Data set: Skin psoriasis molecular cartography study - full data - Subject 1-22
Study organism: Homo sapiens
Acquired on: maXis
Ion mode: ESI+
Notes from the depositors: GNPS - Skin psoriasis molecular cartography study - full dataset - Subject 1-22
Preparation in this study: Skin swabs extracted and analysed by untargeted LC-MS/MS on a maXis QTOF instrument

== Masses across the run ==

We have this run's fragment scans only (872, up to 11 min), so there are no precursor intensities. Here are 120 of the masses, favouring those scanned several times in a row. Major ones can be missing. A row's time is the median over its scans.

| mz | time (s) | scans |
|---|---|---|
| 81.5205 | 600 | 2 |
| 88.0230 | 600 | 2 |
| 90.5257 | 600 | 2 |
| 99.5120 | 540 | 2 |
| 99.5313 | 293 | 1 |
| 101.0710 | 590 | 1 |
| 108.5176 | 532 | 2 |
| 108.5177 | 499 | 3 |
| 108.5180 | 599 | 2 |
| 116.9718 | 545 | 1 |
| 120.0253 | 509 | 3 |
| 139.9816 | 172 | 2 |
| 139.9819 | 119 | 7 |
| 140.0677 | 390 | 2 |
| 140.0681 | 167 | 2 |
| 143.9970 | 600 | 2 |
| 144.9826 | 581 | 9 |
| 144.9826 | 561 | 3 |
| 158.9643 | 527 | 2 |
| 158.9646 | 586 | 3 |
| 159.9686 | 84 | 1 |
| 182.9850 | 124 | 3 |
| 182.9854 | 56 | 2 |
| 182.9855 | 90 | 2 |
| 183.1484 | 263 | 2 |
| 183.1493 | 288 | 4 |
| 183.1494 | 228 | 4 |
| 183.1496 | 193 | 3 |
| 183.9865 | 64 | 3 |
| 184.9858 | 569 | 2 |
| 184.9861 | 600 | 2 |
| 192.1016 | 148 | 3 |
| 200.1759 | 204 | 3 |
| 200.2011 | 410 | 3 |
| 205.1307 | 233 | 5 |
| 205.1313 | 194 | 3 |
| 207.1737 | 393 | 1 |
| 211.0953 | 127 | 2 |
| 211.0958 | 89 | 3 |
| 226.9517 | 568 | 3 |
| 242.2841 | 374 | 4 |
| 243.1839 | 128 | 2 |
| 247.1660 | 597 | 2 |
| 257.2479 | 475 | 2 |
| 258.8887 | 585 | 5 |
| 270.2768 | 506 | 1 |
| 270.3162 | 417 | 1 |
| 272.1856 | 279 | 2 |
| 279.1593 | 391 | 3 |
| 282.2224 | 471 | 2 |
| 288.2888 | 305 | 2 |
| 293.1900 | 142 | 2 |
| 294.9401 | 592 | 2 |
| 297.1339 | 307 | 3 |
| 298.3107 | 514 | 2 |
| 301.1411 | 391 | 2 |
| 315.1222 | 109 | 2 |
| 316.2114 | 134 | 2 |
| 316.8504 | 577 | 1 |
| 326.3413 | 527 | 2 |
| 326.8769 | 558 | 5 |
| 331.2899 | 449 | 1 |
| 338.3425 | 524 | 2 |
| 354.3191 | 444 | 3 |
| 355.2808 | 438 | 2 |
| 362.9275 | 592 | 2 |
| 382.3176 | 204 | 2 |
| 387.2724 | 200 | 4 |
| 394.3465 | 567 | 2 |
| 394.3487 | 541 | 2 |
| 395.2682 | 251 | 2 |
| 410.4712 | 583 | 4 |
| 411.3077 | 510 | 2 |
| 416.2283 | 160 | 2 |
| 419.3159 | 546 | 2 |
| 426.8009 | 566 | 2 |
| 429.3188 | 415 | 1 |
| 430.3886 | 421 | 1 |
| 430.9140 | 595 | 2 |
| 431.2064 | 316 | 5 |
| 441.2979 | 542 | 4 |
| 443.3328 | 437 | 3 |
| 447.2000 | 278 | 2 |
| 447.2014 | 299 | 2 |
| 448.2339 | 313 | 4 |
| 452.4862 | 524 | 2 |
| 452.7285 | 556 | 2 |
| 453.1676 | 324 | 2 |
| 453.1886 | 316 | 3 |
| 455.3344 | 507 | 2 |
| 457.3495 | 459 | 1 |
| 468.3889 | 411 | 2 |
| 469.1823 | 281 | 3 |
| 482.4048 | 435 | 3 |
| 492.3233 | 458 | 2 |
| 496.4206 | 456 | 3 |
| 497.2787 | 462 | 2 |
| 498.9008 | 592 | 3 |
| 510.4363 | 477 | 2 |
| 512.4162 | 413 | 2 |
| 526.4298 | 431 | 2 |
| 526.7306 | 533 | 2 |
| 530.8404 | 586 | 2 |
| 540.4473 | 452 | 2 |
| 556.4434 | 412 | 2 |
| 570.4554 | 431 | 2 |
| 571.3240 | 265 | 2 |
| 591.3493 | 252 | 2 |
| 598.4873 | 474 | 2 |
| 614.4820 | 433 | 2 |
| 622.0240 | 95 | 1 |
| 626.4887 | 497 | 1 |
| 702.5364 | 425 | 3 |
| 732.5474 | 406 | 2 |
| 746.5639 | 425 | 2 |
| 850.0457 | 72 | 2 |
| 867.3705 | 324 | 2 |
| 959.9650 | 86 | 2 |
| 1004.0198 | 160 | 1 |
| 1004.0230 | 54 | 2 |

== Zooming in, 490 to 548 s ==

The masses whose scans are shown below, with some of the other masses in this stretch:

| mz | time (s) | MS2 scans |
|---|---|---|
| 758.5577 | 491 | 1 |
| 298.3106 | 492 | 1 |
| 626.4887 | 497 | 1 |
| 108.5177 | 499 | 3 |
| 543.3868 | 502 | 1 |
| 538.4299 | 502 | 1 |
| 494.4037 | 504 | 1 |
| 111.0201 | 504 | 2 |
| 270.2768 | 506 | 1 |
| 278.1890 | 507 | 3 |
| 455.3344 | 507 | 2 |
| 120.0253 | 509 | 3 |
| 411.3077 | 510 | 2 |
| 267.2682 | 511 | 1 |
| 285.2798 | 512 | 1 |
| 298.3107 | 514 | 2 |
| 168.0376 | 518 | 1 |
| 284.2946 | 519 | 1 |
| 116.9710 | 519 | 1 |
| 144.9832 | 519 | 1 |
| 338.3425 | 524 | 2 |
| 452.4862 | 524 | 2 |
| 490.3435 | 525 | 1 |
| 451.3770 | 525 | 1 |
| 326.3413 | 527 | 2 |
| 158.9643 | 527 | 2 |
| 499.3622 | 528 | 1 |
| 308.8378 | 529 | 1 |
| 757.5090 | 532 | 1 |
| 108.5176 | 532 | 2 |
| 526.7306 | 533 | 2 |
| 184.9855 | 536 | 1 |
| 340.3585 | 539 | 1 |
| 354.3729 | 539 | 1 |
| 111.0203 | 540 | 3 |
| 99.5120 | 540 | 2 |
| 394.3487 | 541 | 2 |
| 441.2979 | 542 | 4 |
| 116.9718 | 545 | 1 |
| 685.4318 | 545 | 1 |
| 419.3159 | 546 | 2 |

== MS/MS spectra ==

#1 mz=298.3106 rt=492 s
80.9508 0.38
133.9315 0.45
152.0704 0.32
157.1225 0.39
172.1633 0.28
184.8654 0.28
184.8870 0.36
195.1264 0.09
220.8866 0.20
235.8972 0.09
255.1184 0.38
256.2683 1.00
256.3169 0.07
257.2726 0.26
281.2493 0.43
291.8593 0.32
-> Ion formula probably C19H40NO+. Much of the strong signal is not assigned to this ion.

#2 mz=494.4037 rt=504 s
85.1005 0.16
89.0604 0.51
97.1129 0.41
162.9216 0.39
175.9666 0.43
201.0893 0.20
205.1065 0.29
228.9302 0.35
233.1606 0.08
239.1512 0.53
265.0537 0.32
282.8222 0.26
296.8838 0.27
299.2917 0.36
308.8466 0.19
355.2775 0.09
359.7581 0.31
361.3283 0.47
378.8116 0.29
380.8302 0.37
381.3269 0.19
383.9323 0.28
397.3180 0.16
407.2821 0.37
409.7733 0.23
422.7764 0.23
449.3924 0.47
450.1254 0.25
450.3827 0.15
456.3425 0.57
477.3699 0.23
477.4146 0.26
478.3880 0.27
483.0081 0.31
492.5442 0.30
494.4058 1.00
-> Not annotated.

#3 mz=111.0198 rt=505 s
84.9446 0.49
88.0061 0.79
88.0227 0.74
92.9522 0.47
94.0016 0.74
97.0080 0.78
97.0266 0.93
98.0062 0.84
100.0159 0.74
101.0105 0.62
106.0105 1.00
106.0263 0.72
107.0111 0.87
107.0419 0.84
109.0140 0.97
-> Ion formula probably C2H8O3P+. This scan alone may not settle the call. Much of the strong signal is not assigned to this ion.

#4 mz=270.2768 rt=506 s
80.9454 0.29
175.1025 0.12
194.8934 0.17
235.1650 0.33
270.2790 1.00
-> Ion formula probably C17H36NO+. This scan alone may not settle the call.

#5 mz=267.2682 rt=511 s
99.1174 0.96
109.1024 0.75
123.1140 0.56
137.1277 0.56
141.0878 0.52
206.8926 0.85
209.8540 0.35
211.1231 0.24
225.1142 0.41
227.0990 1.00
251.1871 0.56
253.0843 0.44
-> Ion formula probably C18H35O+.

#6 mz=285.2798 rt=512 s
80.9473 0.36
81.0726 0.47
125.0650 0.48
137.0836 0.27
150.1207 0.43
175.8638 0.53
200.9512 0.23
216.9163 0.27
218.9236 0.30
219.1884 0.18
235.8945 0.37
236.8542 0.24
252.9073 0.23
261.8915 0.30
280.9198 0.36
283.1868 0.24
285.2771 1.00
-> Ion formula probably C18H37O2+. This scan alone may not settle the call. Much of the strong signal is not assigned to this ion.

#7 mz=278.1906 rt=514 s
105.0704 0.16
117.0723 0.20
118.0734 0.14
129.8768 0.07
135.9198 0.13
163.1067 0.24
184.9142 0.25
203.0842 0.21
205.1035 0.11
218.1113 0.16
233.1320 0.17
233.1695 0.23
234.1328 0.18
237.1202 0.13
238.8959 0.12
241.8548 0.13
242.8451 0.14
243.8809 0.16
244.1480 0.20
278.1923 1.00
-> Ion formula probably C20H24N+. This scan alone may not settle the call. Much of the strong signal is not assigned to this ion.

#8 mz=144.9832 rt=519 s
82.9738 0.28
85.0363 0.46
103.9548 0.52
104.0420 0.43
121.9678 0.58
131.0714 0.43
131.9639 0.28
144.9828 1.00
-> Reads as inorganic or metal-containing ion.

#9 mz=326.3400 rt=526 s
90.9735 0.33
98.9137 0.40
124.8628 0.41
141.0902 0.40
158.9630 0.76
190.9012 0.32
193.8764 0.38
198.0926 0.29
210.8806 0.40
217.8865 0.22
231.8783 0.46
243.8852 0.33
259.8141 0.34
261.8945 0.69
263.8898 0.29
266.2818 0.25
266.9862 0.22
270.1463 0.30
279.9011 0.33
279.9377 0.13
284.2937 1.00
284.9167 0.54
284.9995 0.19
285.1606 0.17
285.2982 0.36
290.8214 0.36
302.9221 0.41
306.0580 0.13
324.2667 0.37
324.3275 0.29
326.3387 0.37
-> Ion formula probably C21H44NO+. This scan alone may not settle the call. Much of the strong signal is not assigned to this ion.

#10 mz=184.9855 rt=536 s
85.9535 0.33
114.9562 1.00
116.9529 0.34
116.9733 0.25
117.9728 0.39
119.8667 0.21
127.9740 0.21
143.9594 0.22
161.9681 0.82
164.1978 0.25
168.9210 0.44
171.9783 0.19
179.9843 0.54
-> Reads as inorganic or metal-containing ion. This scan alone may not settle the call.

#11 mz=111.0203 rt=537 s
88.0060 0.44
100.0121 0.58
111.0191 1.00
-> Ion formula probably C2H8O3P+. This scan alone may not settle the call.

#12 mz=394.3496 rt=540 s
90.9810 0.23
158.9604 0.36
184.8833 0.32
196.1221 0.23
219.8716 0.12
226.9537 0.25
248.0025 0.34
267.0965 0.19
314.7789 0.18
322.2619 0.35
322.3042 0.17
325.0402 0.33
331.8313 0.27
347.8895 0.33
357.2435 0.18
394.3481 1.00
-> Ion formula probably C28H44N+. This scan alone may not settle the call. Much of the strong signal is not assigned to this ion.

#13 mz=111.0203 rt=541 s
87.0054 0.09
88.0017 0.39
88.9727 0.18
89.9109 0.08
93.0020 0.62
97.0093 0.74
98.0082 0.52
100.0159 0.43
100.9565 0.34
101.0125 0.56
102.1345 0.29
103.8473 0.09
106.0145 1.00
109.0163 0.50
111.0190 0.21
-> Ion formula probably C2H8O3P+. This scan alone may not settle the call. Much of the strong signal is not assigned to this ion.

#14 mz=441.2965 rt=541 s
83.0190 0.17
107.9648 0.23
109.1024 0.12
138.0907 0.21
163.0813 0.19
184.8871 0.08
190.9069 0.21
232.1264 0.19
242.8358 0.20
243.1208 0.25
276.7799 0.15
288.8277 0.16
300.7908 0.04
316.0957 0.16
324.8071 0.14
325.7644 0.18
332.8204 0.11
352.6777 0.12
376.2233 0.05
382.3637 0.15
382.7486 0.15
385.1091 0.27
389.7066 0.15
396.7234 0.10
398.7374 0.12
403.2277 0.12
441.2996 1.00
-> Ion formula probably C26H42NaO4+. This ion alone may not settle the call. Much of the strong signal is not assigned to this ion.

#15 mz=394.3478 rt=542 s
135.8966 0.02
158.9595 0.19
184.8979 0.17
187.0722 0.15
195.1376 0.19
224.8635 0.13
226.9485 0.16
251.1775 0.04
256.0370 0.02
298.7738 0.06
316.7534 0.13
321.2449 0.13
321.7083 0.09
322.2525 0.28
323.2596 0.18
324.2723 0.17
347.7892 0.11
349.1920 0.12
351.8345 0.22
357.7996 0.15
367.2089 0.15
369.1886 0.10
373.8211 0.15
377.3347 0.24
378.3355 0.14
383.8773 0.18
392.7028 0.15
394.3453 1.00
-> Ion formula probably C28H44N+. This scan alone may not settle the call. Much of the strong signal is not assigned to this ion.

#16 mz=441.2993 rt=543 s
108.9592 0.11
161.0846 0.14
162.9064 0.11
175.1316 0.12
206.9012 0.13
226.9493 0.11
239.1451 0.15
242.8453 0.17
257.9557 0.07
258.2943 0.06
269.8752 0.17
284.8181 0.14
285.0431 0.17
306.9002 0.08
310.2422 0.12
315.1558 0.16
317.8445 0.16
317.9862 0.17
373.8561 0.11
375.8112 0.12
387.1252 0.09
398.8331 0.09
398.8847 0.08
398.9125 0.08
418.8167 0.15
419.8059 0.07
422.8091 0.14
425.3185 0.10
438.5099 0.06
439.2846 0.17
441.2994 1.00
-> Ion formula probably C26H42NaO4+. This ion alone may not settle the call. Much of the strong signal is not assigned to this ion.

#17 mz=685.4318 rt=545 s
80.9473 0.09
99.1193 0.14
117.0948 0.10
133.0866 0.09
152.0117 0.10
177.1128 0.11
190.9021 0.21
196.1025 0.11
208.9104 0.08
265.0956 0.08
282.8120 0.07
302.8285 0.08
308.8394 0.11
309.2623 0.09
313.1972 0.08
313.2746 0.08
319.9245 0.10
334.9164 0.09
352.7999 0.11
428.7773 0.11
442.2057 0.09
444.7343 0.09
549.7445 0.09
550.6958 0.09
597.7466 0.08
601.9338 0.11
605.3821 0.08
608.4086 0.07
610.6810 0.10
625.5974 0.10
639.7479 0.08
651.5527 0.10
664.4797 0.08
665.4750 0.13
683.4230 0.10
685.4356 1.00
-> Ion formula probably C42H63NaO4P+. This ion alone may not settle the call.

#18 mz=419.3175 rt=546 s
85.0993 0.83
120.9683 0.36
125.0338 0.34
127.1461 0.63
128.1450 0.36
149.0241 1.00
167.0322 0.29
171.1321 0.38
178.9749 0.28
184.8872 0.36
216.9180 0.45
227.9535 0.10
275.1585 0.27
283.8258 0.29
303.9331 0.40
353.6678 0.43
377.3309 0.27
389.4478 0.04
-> Ion formula probably C26H43O4+. This scan alone may not settle the call. Much of the strong signal is not assigned to this ion.

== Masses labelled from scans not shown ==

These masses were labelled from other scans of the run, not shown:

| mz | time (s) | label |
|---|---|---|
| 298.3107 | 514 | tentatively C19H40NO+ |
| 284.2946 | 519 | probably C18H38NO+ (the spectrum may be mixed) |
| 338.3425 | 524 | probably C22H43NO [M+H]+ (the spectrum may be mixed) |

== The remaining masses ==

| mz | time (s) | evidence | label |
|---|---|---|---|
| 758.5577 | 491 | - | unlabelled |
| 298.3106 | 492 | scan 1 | tentatively C19H40NO+ (the spectrum may be mixed) |
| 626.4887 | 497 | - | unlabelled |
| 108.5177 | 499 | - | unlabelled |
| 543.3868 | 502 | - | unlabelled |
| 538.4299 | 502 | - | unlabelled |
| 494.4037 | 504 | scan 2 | unlabelled |
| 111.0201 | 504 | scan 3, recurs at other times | tentatively C2H8O3P+ (the spectrum may be mixed) (perhaps background, or a peak's tail) |
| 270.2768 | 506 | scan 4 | tentatively C17H36NO+ |
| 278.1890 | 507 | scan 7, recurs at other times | tentatively C20H24N+ (the spectrum may be mixed) (perhaps background, or a peak's tail) |
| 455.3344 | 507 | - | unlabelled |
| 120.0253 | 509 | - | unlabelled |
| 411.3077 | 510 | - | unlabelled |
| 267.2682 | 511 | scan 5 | tentatively C18H35O+ |
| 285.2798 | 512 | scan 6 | tentatively C18H37O2+ (the spectrum may be mixed) |
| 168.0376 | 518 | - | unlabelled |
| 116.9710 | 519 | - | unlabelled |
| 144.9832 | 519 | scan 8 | probably an inorganic or metal-containing ion |
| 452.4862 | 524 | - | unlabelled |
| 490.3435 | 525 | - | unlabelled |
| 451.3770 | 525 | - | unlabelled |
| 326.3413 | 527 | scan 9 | tentatively C21H44NO+ (the spectrum may be mixed) |
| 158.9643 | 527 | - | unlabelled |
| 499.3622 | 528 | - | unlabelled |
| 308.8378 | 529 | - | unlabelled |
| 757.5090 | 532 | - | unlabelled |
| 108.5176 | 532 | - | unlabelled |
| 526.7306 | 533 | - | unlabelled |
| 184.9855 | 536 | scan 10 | probably an inorganic or metal-containing ion |
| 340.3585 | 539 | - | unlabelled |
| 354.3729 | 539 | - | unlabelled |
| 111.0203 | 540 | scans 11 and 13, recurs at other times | tentatively C2H8O3P+ (perhaps background, or a peak's tail) |
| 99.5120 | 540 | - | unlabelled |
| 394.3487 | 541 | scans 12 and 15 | tentatively C28H44N+ (the spectrum may be mixed) |
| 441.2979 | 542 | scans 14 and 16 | tentatively C26H42NaO4+ (the spectrum may be mixed) |
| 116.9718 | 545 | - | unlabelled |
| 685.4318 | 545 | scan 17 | tentatively C42H63NaO4P+ |
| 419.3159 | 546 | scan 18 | tentatively C26H43O4+ (the spectrum may be mixed) |